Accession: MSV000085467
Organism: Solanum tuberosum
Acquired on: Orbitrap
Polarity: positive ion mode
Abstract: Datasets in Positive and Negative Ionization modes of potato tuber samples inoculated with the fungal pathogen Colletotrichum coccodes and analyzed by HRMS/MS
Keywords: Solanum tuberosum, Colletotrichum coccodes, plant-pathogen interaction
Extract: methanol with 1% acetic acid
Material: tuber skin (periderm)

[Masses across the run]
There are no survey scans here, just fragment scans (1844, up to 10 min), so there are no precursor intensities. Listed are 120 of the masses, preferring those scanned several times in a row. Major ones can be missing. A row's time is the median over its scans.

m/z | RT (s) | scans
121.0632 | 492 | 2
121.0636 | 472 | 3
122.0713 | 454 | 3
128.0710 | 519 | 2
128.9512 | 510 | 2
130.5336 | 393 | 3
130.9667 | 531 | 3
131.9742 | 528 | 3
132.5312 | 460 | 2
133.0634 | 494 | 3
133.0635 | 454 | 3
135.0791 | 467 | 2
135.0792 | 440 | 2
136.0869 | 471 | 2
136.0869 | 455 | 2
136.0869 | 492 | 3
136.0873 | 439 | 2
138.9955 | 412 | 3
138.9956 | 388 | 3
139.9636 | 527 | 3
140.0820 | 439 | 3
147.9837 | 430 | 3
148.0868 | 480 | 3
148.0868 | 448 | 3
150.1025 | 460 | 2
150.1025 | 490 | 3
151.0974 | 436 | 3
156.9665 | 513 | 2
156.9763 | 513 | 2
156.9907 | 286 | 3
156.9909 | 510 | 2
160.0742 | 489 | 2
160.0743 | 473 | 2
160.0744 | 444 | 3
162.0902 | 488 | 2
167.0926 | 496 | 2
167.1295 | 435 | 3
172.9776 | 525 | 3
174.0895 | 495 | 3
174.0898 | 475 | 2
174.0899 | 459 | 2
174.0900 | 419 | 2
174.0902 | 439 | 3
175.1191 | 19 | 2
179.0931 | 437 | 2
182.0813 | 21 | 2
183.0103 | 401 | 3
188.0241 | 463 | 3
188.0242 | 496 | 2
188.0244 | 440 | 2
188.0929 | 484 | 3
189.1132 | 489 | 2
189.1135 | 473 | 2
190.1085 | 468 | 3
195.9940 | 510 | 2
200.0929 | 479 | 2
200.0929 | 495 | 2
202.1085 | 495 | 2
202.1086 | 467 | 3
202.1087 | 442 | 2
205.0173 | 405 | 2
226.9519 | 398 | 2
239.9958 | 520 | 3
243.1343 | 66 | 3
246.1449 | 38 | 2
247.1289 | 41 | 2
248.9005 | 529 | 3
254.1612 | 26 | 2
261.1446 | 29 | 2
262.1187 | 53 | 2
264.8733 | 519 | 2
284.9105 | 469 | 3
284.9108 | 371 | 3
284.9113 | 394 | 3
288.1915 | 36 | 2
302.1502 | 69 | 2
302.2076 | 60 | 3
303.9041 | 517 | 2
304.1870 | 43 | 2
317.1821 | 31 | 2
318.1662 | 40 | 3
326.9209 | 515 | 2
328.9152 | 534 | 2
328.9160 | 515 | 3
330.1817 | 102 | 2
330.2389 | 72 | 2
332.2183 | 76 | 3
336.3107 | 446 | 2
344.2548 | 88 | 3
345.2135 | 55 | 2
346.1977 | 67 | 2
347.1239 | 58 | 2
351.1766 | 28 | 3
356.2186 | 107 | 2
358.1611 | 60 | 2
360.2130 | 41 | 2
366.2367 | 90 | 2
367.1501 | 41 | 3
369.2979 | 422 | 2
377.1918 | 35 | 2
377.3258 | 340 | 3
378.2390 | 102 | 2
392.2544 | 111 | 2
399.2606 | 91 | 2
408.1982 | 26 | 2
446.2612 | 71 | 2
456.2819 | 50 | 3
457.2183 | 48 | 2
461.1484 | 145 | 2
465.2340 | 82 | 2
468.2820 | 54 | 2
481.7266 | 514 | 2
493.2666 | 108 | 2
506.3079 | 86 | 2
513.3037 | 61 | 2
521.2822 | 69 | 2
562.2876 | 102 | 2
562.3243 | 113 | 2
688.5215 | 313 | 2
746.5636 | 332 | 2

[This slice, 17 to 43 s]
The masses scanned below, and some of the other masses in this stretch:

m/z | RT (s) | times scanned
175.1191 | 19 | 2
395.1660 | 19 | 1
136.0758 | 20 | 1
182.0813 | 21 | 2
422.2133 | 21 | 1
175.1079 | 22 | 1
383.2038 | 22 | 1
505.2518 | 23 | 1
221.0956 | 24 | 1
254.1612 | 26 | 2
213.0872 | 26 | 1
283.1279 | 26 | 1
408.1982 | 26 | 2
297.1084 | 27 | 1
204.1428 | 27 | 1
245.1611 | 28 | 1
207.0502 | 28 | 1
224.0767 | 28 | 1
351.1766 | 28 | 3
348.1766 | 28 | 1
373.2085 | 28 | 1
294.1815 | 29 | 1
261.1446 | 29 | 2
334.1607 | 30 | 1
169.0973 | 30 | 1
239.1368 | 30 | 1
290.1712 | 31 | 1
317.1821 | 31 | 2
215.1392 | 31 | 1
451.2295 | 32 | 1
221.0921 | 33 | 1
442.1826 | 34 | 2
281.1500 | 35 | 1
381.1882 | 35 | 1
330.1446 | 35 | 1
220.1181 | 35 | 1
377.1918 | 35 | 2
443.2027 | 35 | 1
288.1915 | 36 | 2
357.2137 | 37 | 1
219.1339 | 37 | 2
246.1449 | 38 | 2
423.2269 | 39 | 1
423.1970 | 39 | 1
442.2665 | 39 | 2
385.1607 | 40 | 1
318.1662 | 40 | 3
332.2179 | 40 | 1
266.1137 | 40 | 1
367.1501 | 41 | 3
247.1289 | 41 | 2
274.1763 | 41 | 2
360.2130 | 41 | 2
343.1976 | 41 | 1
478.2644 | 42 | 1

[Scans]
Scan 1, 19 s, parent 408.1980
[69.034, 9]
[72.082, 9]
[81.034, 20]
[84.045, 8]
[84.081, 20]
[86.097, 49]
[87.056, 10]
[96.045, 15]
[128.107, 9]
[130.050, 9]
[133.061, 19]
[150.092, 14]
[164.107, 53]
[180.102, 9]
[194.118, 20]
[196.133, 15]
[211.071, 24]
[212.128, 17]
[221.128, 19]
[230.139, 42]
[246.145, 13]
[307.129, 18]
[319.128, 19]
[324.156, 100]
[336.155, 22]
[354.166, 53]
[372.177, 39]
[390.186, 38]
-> Ion C16H30N3O9+, likely [M+H]+ of C16H29N3O9; structure open. Class: Carboxylic acids and derivatives.
Peak formulas, by exact mass:
  m/z 69.034 C4H5O+
  m/z 72.082 C4H10N+
  m/z 81.034 C5H5O+
  m/z 84.045 C4H6NO+
  m/z 84.081 C5H10N+
  m/z 86.097 C5H12N+
  m/z 87.056 C3H7N2O+
  m/z 96.045 C5H6NO+
  m/z 128.107 C7H14NO+
  m/z 130.050 C5H8NO3+
  m/z 133.061 C4H9N2O3+
  m/z 150.092 C9H12NO+
  m/z 164.107 C10H14NO+
  m/z 180.102 C10H14NO2+
  m/z 194.118 C11H16NO2+
  m/z 196.133 C11H18NO2+
  m/z 211.071 C9H11N2O4+
  m/z 212.128 C11H18NO3+
  m/z 221.128 C12H17N2O2+
  m/z 230.139 C11H20NO4+
  m/z 246.145 C10H20N3O4+
  m/z 307.129 C15H19N2O5+
  m/z 319.128 C16H19N2O5+
  m/z 324.156 C15H22N3O5+
  m/z 336.155 C16H22N3O5+
  m/z 354.166 C16H24N3O6+
  m/z 372.177 C16H26N3O7+
Candidates for C16H29N3O9 [M+H]+, with the chance of each:
  CCC(C)C(NCC1(O)OCC(O)C(O)C1O)C(=O)NC(CC(N)=O)C(=O)O 0.10
  CC(C)CC(NCC(=O)C(O)C(O)C(O)CO)C(=O)NC(CC(N)=O)C(=O)O (in silico) 0.07
  not listed 0.83

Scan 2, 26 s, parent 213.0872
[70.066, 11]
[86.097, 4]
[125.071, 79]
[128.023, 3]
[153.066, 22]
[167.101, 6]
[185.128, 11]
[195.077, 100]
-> Tentatively O=C(O)CC1NC(=O)C2CCCN2C1=O or a related isomer (C9H12N2O4, [M+H]+).
Peak formulas, by exact mass:
  m/z 70.066 C4H8N+
  m/z 125.071 C6H9N2O+
  m/z 153.066 C7H9N2O2+
  m/z 195.077 C9H11N2O3+

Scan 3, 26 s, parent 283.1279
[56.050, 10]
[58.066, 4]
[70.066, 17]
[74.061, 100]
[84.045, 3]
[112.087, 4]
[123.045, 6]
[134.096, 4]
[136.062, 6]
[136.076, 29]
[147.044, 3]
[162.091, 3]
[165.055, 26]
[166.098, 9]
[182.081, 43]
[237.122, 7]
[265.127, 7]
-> Likely Thr-Tyr, CC(O)C(N)C(=O)NC(Cc1ccc(O)cc1)C(=O)O or a close isomer (C13H18N2O5, [M+H]+). Class: Carboxylic acids and derivatives.
Peak formulas, by exact mass:
  m/z 56.050 C3H6N+
  m/z 70.066 C4H8N+
  m/z 74.061 C3H8NO+
  m/z 123.045 C7H7O2+
  m/z 134.096 C9H12N+
  m/z 136.076 C8H10NO+
  m/z 165.055 C9H9O3+
  m/z 182.081 C9H12NO3+

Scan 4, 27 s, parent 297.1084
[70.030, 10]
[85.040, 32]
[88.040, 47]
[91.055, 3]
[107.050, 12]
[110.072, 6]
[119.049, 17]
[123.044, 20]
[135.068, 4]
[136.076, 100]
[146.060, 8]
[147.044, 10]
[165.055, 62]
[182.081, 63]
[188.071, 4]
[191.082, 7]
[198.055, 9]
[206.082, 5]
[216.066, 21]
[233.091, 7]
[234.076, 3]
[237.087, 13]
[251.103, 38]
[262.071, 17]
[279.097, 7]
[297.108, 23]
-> Likely Aspartyltyrosine, NC(CC(=O)O)C(=O)NC(Cc1ccc(O)cc1)C(=O)O or a close isomer (C13H16N2O6, [M+H]+).
Peak formulas, by exact mass:
  m/z 70.030 C3H4NO+
  m/z 85.040 C3H5N2O+
  m/z 88.040 C3H6NO2+
  m/z 107.050 C7H7O+
  m/z 119.049 C8H7O+
  m/z 123.044 C7H7O2+
  m/z 136.076 C8H10NO+
  m/z 146.060 C9H8NO+
  m/z 147.044 C9H7O2+
  m/z 165.055 C9H9O3+
  m/z 182.081 C9H12NO3+
  m/z 188.071 C11H10NO2+
  m/z 191.082 C10H11N2O2+
  m/z 198.055 C12H8NO2+
  m/z 206.082 C11H12NO3+
  m/z 216.066 C12H10NO3+
  m/z 233.091 C12H13N2O3+
  m/z 237.087 C11H13N2O4+
  m/z 251.103 C12H15N2O4+
  m/z 262.071 C13H12NO5+
  m/z 297.108 C13H17N2O6+ precursor

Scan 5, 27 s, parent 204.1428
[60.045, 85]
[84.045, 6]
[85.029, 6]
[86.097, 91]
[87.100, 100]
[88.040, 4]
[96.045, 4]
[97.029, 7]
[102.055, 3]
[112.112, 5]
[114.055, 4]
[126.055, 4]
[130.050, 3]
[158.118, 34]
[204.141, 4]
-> Ion C10H22NOS+, likely [M+H]+ of C10H21NOS; structure open.
Peak formulas, by exact mass:
  m/z 60.045 C2H6NO+
  m/z 84.045 C4H6NO+
  m/z 86.097 C5H12N+
  m/z 112.112 C7H14N+
  m/z 204.141 C10H22NOS+ precursor

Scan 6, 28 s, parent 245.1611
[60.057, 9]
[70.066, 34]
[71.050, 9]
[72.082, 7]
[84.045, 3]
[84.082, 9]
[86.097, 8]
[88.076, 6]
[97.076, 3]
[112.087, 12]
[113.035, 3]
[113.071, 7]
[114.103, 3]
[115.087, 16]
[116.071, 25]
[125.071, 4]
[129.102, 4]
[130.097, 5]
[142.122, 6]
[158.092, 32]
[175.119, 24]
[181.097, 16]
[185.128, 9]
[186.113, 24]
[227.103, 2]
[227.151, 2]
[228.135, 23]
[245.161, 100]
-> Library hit: C4:0 N-Acyl Arginine; C10H20N4O3; [M+H]+; CCCC(=O)NC(CCCN=C(N)N)C(=O)O.
Peak formulas, by exact mass:
  m/z 70.066 C4H8N+
  m/z 71.050 C4H7O+ from *C(=O)CCC
  m/z 72.082 C4H10N+
  m/z 88.076 C4H10NO+ from *NC(=O)CCC
  m/z 97.076 C5H9N2+
  m/z 112.087 C5H10N3+
  m/z 113.035 C4H5N2O2+
  m/z 113.071 C5H9N2O+
  m/z 114.103 C5H12N3+
  m/z 115.087 C5H11N2O+
  m/z 116.071 C5H10NO2+
  m/z 130.097 C5H12N3O+
  m/z 142.122 C8H16NO+
  m/z 158.092 C6H12N3O2+ from *C(CCCN=C(N)N)C(=O)O
  m/z 175.119 C6H15N4O2+ from *NC(CCCN=C(N)N)C(=O)O
  m/z 185.128 C9H17N2O2+
  m/z 186.113 C9H16NO3+ from *CCCC(NC(=O)CCC)C(=O)O
  m/z 227.151 C10H19N4O2+
  m/z 228.135 C10H18N3O3+
  m/z 245.161 C10H21N4O3+ precursor

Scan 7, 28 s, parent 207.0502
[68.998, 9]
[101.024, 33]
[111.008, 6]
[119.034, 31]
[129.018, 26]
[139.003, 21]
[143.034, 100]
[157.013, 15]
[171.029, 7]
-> Level 3: related to the [M+H]+ ion of Trimethyl citrate, COC(=O)CC(O)(CC(=O)OC)C(=O)OC, with -C2H4 (-28.0313 Da). Likely C7H10O7, observed as [M+H]+. Treat the relationship as a lead only.
Peak formulas, by exact mass:
  m/z 68.998 C3HO2+
  m/z 101.024 C4H5O3+
  m/z 119.034 C4H7O4+
  m/z 129.018 C5H5O4+
  m/z 143.034 C6H7O4+
  m/z 157.013 C6H5O5+

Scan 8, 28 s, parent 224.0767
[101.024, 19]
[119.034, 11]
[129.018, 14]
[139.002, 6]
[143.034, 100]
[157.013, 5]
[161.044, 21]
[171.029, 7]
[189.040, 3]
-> Appears at about the same time as scan 7, and together they fit one molecule, C7H10O7, as [M+H]+ there and [M+NH4]+ here. The ion is then C7H14NO7+.
Peak formulas, by exact mass:
  m/z 101.024 C4H5O3+
  m/z 119.034 C4H7O4+
  m/z 129.018 C5H5O4+
  m/z 143.034 C6H7O4+
  m/z 157.013 C6H5O5+
  m/z 161.044 C6H9O5+
  m/z 171.029 C7H7O5+
Candidates for C7H10O7 [M+NH4]+, with the chance of each:
  3-Hydroxy-3-(methoxycarbonyl)pentanedioic acid, COC(=O)C(O)(CC(=O)O)CC(=O)O 0.12
  2-hydroxy-2-(2-methoxy-2-oxoethyl)butanedioic acid, COC(=O)CC(O)(CC(=O)O)C(=O)O 0.08
  not listed 0.80

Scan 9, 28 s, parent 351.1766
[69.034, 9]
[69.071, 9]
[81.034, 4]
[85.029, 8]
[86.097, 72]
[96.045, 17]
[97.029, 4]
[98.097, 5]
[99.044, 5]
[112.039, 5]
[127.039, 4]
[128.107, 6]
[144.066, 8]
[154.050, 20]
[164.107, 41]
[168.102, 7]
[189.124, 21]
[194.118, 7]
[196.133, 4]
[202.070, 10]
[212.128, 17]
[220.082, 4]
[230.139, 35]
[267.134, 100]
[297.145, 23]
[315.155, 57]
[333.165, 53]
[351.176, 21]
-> Ion C14H27N2O8+, likely [M+H]+ of C14H26N2O8; structure open. Class: Carboxylic acids and derivatives.
Peak formulas, by exact mass:
  m/z 69.034 C4H5O+
  m/z 69.071 C5H9+
  m/z 81.034 C5H5O+
  m/z 85.029 C4H5O2+
  m/z 86.097 C5H12N+
  m/z 96.045 C5H6NO+
  m/z 97.029 C5H5O2+
  m/z 98.097 C6H12N+
  m/z 99.044 C5H7O2+
  m/z 112.039 C5H6NO2+
  m/z 127.039 C6H7O3+
  m/z 128.107 C7H14NO+
  m/z 144.066 C6H10NO3+
  m/z 154.050 C7H8NO3+
  m/z 164.107 C10H14NO+
  m/z 168.102 C9H14NO2+
  m/z 189.124 C8H17N2O3+
  m/z 194.118 C11H16NO2+
  m/z 196.133 C11H18NO2+
  m/z 212.128 C11H18NO3+
  m/z 220.082 C8H14NO6+
  m/z 230.139 C11H20NO4+
  m/z 267.134 C13H19N2O4+
  m/z 297.145 C14H21N2O5+
  m/z 315.155 C14H23N2O6+
  m/z 333.165 C14H25N2O7+
  m/z 351.176 C14H27N2O8+ precursor
Candidates for C14H26N2O8 [M+H]+, with the chance of each:
  CC(C)CC(NCC(=O)C(O)C(O)C(O)CO)C(=O)NCC(=O)O (in silico) 0.10
  CC(C)CC(NC(C=O)C(O)C(O)C(O)CO)C(=O)NCC(=O)O (in silico) 0.03
  not listed 0.87

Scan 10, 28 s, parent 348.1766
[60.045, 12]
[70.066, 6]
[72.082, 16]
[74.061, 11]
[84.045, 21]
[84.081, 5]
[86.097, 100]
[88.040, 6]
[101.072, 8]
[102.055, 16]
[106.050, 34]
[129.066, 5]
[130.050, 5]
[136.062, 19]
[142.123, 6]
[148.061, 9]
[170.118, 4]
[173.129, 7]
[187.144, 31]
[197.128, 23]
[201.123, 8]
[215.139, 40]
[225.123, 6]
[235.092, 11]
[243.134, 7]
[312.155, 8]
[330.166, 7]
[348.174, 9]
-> Tentatively Glu-Leu-Ser, CC(C)CC(NC(=O)C(N)CCC(=O)O)C(=O)NC(CO)C(=O)O or a related isomer (C14H25N3O7, [M+H]+). Class: Polypeptides.
Peak formulas, by exact mass:
  m/z 60.045 C2H6NO+
  m/z 70.066 C4H8N+
  m/z 72.082 C4H10N+
  m/z 74.061 C3H8NO+
  m/z 84.045 C4H6NO+
  m/z 84.081 C5H10N+
  m/z 86.097 C5H12N+
  m/z 88.040 C3H6NO2+
  m/z 101.072 C4H9N2O+
  m/z 102.055 C4H8NO2+
  m/z 106.050 C3H8NO3+
  m/z 129.066 C5H9N2O2+
  m/z 130.050 C5H8NO3+
  m/z 142.123 C8H16NO+
  m/z 148.061 C5H10NO4+
  m/z 170.118 C9H16NO2+
  m/z 173.129 C8H17N2O2+
  m/z 187.144 C9H19N2O2+
  m/z 197.128 C10H17N2O2+
  m/z 201.123 C9H17N2O3+
  m/z 215.139 C10H19N2O3+
  m/z 225.123 C11H17N2O3+
  m/z 235.092 C8H15N2O6+
  m/z 243.134 C11H19N2O4+
  m/z 312.155 C14H22N3O5+
  m/z 330.166 C14H24N3O6+
  m/z 348.174 C14H26N3O7+ precursor
Candidates for C14H25N3O7 [M+H]+, with the chance of each:
  Glu-Leu-Ser, CC(C)CC(NC(=O)C(N)CCC(=O)O)C(=O)NC(CO)C(=O)O 0.05
  Leu-Glu-Ser, CC(C)CC(N)C(=O)NC(CCC(=O)O)C(=O)NC(CO)C(=O)O 0.04
  Ile-Glu-Ser, CCC(C)C(N)C(=O)NC(CCC(=O)O)C(=O)NC(CO)C(=O)O 0.04
  not listed 0.87

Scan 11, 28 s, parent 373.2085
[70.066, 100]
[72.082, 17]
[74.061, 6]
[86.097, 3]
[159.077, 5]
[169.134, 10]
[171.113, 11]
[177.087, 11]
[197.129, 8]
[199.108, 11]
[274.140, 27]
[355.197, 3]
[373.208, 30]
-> Ion C16H29N4O6+, likely [M+H]+ of C16H28N4O6; structure open. Class: Polypeptides.
Peak formulas, by exact mass:
  m/z 70.066 C4H8N+
  m/z 72.082 C4H10N+
  m/z 74.061 C3H8NO+
  m/z 159.077 C6H11N2O3+
  m/z 169.134 C9H17N2O+
  m/z 171.113 C8H15N2O2+
  m/z 177.087 C6H13N2O4+
  m/z 197.129 C10H17N2O2+
  m/z 199.108 C9H15N2O3+
  m/z 274.140 C11H20N3O5+
  m/z 373.208 C16H29N4O6+ precursor
Candidates for C16H28N4O6 [M+H]+, with the chance of each:
  CC(C)C(N)C(=O)N1CCCC1C(=O)NC(C(=O)NCC(=O)O)C(C)O (in silico) 0.15
  not listed 0.85

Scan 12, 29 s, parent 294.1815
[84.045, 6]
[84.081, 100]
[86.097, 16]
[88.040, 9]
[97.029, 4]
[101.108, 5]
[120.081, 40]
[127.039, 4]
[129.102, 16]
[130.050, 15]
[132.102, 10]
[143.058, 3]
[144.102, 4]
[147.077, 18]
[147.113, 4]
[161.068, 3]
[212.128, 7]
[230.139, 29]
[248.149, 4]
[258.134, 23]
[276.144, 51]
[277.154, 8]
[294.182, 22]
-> Ion C15H24N3O3+, likely [M+H]+ of C15H23N3O3; structure open. Class: Carboxylic acids and derivatives.
Peak formulas, by exact mass:
  m/z 84.045 C4H6NO+
  m/z 84.081 C5H10N+
  m/z 86.097 C5H12N+
  m/z 88.040 C3H6NO2+
  m/z 101.108 C5H13N2+
  m/z 120.081 C8H10N+
  m/z 129.102 C6H13N2O+
  m/z 130.050 C5H8NO3+
  m/z 132.102 C6H14NO2+
  m/z 147.077 C5H11N2O3+
  m/z 212.128 C11H18NO3+
  m/z 294.182 C15H24N3O3+ precursor
Candidates for C15H23N3O3 [M+H]+, with the chance of each:
  Lysylphenylalanine, NCCCCC(N)C(=O)NC(Cc1ccccc1)C(=O)O 0.47
  phenylalanyllysine, NCCCCC(NC(=O)C(N)Cc1ccccc1)C(=O)O 0.11
  not listed 0.42

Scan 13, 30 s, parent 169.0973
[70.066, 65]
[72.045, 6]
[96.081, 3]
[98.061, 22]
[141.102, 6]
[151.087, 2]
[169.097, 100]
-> Likely Cyclo(-Ala-Pro), CC1N=C(O)C2CCCN2C1=O (C8H12N2O2, [M+H]+). Class: Carboxylic acids and derivatives.
Peak formulas, by exact mass:
  m/z 70.066 C4H8N+ pyrrolinium (proline/pyrrolidine immonium)
  m/z 72.045 C3H6NO+
  m/z 96.081 C6H10N+
  m/z 98.061 C5H8NO+
  m/z 141.102 C7H13N2O+
  m/z 169.097 C8H13N2O2+ precursor
Candidates for C8H12N2O2 [M+H]+, with the chance of each:
  Cyclo(-Ala-Pro), CC1N=C(O)C2CCCN2C1=O 0.71
  not listed 0.29

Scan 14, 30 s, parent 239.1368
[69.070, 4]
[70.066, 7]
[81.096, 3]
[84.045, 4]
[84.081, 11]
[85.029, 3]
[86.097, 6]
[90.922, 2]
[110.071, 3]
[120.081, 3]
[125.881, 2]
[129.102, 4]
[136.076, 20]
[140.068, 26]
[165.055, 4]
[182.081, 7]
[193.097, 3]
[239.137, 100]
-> Tentative composition C10H20N2NaO3+. The call may need more than this one scan.
Peak formulas, by exact mass:
  m/z 69.070 C5H9+
  m/z 70.066 C4H8N+
  m/z 84.045 C4H6NO+
  m/z 84.081 C5H10N+
  m/z 85.029 C4H5O2+
  m/z 86.097 C5H12N+
  m/z 120.081 C8H10N+
  m/z 129.102 C6H13N2O+
  m/z 136.076 C8H10NO+
  m/z 140.068 C5H11NNaO2+
  m/z 239.137 C10H20N2NaO3+ precursor

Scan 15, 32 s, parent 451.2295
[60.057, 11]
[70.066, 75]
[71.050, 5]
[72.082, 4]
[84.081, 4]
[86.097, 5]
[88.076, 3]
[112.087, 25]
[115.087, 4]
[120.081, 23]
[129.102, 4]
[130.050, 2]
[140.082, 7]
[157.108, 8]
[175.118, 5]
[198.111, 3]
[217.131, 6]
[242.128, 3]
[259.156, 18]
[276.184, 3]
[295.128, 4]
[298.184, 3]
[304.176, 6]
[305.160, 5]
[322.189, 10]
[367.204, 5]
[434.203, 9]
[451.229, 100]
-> Ion C20H31N6O6+, likely [M+H]+ of C20H30N6O6; structure open.
Peak formulas, by exact mass:
  m/z 70.066 C4H8N+
  m/z 71.050 C4H7O+
  m/z 72.082 C4H10N+
  m/z 84.081 C5H10N+
  m/z 86.097 C5H12N+
  m/z 88.076 C4H10NO+
  m/z 112.087 C5H10N3+
  m/z 115.087 C5H11N2O+
  m/z 120.081 C8H10N+
  m/z 129.102 C6H13N2O+
  m/z 140.082 C6H10N3O+
  m/z 157.108 C6H13N4O+
  m/z 217.131 C8H17N4O3+
  m/z 259.156 C14H19N4O+
  m/z 322.189 C15H24N5O3+
  m/z 434.203 C20H28N5O6+
  m/z 451.229 C20H31N6O6+ precursor
Candidates for C20H30N6O6 [M+H]+, with the chance of each:
  Arg-Phe-Glu, NC(N)=NCCCC(N)C(=O)NC(Cc1ccccc1)C(=O)NC(CCC(=O)O)C(=O)O 0.18
  Arg-Glu-Phe, NC(N)=NCCCC(N)C(=O)NC(CCC(=O)O)C(=O)NC(Cc1ccccc1)C(=O)O 0.08
  CC(C(=O)O)C(NC(=O)C(Cc1ccccc1)NC(=O)C(N)CCCN=C(N)N)C(=O)O (in silico) 0.03
  not listed 0.71

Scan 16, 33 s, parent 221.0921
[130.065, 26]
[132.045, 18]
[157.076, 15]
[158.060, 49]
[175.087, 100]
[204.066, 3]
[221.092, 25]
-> Tentatively Oxindolylalanine, NC(CC1C(=O)Nc2ccccc21)C(=O)O (C11H12N2O3, [M+H]+). Class: Indoles and derivatives.
Peak formulas, by exact mass:
  m/z 130.065 C9H8N+
  m/z 132.045 C8H6NO+
  m/z 157.076 C10H9N2+
  m/z 158.060 C10H8NO+
  m/z 175.087 C10H11N2O+
  m/z 221.092 C11H13N2O3+ precursor
Candidates for C11H12N2O3 [M+H]+, with the chance of each:
  Oxindolylalanine, NC(CC1C(=O)Nc2ccccc21)C(=O)O 0.64
  O=C(O)C1CC2c3ccccc3NOC2N1 0.04
  2-(3-amino-2-oxo-3,4-dihydro-1H-quinolin-4-yl)acetic acid, NC1C(=O)Nc2ccccc2C1CC(=O)O 0.04
  O=C(O)C1CC2(O)c3ccccc3NC2N1 0.03
  not listed 0.25

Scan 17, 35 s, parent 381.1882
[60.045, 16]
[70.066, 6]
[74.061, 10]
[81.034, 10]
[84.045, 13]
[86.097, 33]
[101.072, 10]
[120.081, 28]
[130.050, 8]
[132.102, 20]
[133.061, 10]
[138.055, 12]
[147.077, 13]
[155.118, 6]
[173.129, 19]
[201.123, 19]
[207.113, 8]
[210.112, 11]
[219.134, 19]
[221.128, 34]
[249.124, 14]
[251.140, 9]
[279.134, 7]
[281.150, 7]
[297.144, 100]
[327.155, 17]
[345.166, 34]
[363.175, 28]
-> Ion C15H29N2O9+, likely [M+H]+ of C15H28N2O9; structure open. Class: Carboxylic acids and derivatives.
Peak formulas, by exact mass:
  m/z 60.045 C2H6NO+
  m/z 70.066 C4H8N+
  m/z 74.061 C3H8NO+
  m/z 81.034 C5H5O+
  m/z 84.045 C4H6NO+
  m/z 86.097 C5H12N+
  m/z 101.072 C4H9N2O+
  m/z 120.081 C8H10N+
  m/z 130.050 C5H8NO3+
  m/z 132.102 C6H14NO2+
  m/z 133.061 C4H9N2O3+
  m/z 138.055 C7H8NO2+
  m/z 147.077 C5H11N2O3+
  m/z 155.118 C8H15N2O+
  m/z 173.129 C8H17N2O2+
  m/z 201.123 C9H17N2O3+
  m/z 207.113 C11H15N2O2+
  m/z 219.134 C9H19N2O4+
  m/z 221.128 C12H17N2O2+
  m/z 249.124 C13H17N2O3+
  m/z 251.140 C13H19N2O3+
  m/z 279.134 C14H19N2O4+
  m/z 281.150 C14H21N2O4+
  m/z 297.144 C14H21N2O5+
  m/z 327.155 C15H23N2O6+
  m/z 345.166 C15H25N2O7+

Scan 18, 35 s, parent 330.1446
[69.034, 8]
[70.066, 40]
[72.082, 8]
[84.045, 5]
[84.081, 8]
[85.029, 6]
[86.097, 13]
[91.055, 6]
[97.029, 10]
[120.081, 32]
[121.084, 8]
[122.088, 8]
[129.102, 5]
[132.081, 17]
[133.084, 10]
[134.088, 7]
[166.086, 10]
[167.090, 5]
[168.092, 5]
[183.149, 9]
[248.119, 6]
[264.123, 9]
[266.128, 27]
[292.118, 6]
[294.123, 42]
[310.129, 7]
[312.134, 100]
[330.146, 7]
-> Ion C17H20N3O4+, likely [M+H]+ of C17H19N3O4; structure open.
Peak formulas, by exact mass:
  m/z 69.034 C4H5O+
  m/z 70.066 C4H8N+
  m/z 72.082 C4H10N+
  m/z 84.045 C4H6NO+
  m/z 84.081 C5H10N+
  m/z 85.029 C4H5O2+
  m/z 86.097 C5H12N+
  m/z 91.055 C7H7+
  m/z 97.029 C5H5O2+
  m/z 120.081 C8H10N+
  m/z 129.102 C6H13N2O+
  m/z 132.081 C9H10N+
  m/z 166.086 C9H12NO2+
  m/z 248.119 C16H14N3+
  m/z 264.123 C14H18NO4+
  m/z 266.128 C16H16N3O+
  m/z 294.123 C17H16N3O2+
  m/z 312.134 C17H18N3O3+
  m/z 330.146 C17H20N3O4+ precursor

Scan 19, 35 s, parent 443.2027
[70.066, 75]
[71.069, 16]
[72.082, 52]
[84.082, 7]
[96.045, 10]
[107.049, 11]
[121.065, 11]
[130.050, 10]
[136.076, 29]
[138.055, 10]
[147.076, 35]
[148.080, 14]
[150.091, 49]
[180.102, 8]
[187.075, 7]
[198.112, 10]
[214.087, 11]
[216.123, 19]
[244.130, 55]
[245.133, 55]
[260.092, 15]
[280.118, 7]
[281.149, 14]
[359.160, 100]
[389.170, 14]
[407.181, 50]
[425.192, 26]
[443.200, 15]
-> Ion C20H31N2O9+, likely [M+H]+ of C20H30N2O9; structure open.
Peak formulas, by exact mass:
  m/z 70.066 C4H8N+
  m/z 72.082 C4H10N+
  m/z 84.082 C5H10N+
  m/z 96.045 C5H6NO+
  m/z 107.049 C7H7O+
  m/z 121.065 C8H9O+
  m/z 130.050 C5H8NO3+
  m/z 136.076 C8H10NO+
  m/z 138.055 C7H8NO2+
  m/z 147.076 C5H11N2O3+
  m/z 150.091 C9H12NO+
  m/z 180.102 C10H14NO2+
  m/z 187.075 C12H11O2+
  m/z 198.112 C10H16NO3+
  m/z 214.087 C13H12NO2+
  m/z 216.123 C10H18NO4+
  m/z 245.133 C19H17+
  m/z 280.118 C14H18NO5+
  m/z 359.160 C19H23N2O5+
  m/z 389.170 C20H25N2O6+
  m/z 407.181 C20H27N2O7+
  m/z 425.192 C20H29N2O8+
  m/z 443.200 C20H31N2O9+ precursor
Candidates for C20H30N2O9 [M+H]+, with the chance of each:
  CC(C)C(NC(=O)C(Cc1ccc(O)cc1)NCC(=O)C(O)C(O)C(O)CO)C(=O)O (in silico) 0.06
  CC(C)C(NCC1(O)OCC(O)C(O)C1O)C(=O)NC(Cc1ccc(O)cc1)C(=O)O 0.04
  not listed 0.90

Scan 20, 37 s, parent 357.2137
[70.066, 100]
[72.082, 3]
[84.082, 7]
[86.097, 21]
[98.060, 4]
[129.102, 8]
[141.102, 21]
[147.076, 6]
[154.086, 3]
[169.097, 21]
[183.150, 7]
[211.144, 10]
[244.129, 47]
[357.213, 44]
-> Ion C16H29N4O5+, likely [M+H]+ of C16H28N4O5; structure open.
Peak formulas, by exact mass:
  m/z 70.066 C4H8N+
  m/z 84.082 C5H10N+
  m/z 86.097 C5H12N+
  m/z 129.102 C6H13N2O+
  m/z 141.102 C7H13N2O+
  m/z 147.076 C5H11N2O3+
  m/z 169.097 C8H13N2O2+
  m/z 183.150 C10H19N2O+
  m/z 211.144 C11H19N2O2+
  m/z 244.129 C10H18N3O4+
  m/z 357.213 C16H29N4O5+ precursor
Candidates for C16H28N4O5 [M+H]+, with the chance of each:
  Leu-Pro-Gln, CC(C)CC(N)C(=O)N1CCCC1C(=O)NC(CCC(N)=O)C(=O)O 0.24
  Ile-Pro-Gln, CCC(C)C(N)C(=O)N1CCCC1C(=O)NC(CCC(N)=O)C(=O)O 0.15
  not listed 0.61

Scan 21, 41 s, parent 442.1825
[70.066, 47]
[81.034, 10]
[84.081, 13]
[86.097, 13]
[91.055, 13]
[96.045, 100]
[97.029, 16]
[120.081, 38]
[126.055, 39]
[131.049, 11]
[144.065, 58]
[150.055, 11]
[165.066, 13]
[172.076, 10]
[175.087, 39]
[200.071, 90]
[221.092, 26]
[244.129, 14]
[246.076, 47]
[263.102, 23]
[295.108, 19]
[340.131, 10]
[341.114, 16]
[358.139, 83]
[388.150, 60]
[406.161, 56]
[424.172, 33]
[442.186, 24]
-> Losses from the precursor: H2O to 424.172, 2 H2O to 406.161, 3 H2O to 388.150. Formula candidates: C19H28N3O9+, score 0.82. The first would be C19H27N3O9 as [M+H]+. Under C19H28N3O9+: fragment formulas: 424.172 C19H26N3O8+, 406.161 C19H24N3O7+, 388.150 C19H22N3O6+, 358.139 C18H20N3O5+, 341.114 C18H17N2O5+, 340.131 C18H18N3O4+, 295.108 C17H15N2O3+, 263.102 C13H15N2O4+, 246.076 C13H12NO4+, 244.129 C10H18N3O4+, 221.092 C11H13N2O3+, 200.071 C12H10NO2+, 175.087 C10H11N2O+, 172.076 C11H10NO+, 165.066 C8H9N2O2+, 150.055 C8H8NO2+, 144.065 C6H10NO3+, 131.049 C9H7O+, 126.055 C6H8NO2+, 120.081 C8H10N+, 97.029 C5H5O2+, 96.045 C5H6NO+, 91.055 C7H7+, 86.097 C5H12N+, 84.081 C5H10N+, 81.034 C5H5O+, 70.066 C4H8N+. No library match.

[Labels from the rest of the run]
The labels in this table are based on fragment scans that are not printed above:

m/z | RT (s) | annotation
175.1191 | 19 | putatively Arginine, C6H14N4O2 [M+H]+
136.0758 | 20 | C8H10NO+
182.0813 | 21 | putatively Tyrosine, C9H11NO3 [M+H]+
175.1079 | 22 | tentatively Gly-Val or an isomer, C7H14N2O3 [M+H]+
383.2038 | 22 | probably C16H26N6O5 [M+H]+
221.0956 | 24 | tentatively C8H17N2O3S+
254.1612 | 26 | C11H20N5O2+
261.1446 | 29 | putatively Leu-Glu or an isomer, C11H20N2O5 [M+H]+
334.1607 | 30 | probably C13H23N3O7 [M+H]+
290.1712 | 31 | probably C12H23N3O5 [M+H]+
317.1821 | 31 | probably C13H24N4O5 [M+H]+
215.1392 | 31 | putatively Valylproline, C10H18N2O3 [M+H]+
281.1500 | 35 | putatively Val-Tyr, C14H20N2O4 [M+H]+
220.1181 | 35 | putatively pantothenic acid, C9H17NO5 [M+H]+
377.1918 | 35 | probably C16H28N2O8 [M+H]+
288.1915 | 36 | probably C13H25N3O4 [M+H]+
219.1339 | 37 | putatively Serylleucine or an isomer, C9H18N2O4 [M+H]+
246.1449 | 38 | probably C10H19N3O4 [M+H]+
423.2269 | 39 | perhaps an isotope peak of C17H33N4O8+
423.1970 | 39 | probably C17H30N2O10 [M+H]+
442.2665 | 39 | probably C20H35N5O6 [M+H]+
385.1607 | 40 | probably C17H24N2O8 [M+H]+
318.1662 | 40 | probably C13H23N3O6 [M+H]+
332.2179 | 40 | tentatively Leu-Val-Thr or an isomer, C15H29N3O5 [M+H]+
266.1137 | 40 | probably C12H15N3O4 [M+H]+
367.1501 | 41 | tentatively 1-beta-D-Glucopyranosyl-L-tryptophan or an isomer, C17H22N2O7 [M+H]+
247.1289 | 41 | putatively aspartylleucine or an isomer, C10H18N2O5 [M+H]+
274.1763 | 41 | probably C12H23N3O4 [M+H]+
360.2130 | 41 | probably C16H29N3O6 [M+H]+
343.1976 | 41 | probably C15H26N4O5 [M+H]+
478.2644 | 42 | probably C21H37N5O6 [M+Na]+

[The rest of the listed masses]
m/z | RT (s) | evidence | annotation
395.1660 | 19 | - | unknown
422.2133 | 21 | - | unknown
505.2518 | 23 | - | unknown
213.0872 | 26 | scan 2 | tentatively O=C(O)CC1NC(=O)C2CCCN2C1=O or an isomer, C9H12N2O4 [M+H]+
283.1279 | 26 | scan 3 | likely Thr-Tyr or an isomer, C13H18N2O5 [M+H]+
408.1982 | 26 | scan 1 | probably C16H29N3O9 [M+H]+
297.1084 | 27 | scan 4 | likely Aspartyltyrosine or an isomer, C13H16N2O6 [M+H]+
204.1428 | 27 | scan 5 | probably C10H21NOS [M+H]+
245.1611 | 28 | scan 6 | putatively C4:0 N-Acyl Arginine, C10H20N4O3 [M+H]+
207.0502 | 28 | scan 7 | probably C7H10O7 [M+H]+
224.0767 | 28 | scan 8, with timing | probably [M+NH4]+ of the molecule that gives 207.0502 (C7H10O7)
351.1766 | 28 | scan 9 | probably C14H26N2O8 [M+H]+
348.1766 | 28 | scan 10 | tentatively Glu-Leu-Ser or an isomer, C14H25N3O7 [M+H]+
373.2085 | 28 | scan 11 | probably C16H28N4O6 [M+H]+
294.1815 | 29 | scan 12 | probably C15H23N3O3 [M+H]+
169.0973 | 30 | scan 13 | likely Cyclo(-Ala-Pro), C8H12N2O2 [M+H]+
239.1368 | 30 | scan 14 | tentatively C10H20N2NaO3+
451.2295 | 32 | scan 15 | probably C20H30N6O6 [M+H]+
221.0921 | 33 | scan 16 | tentatively Oxindolylalanine, C11H12N2O3 [M+H]+
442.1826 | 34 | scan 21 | unknown
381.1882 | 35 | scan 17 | probably C15H28N2O9 [M+H]+
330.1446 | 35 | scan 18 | probably C17H19N3O4 [M+H]+
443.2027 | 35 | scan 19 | probably C20H30N2O9 [M+H]+
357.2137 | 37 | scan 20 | probably C16H28N4O5 [M+H]+

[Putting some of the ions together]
- At 28 s, 2 masses probably come from one molecule, C7H10O7: 207.0502 [M+H]+ and 224.0767 [M+NH4]+.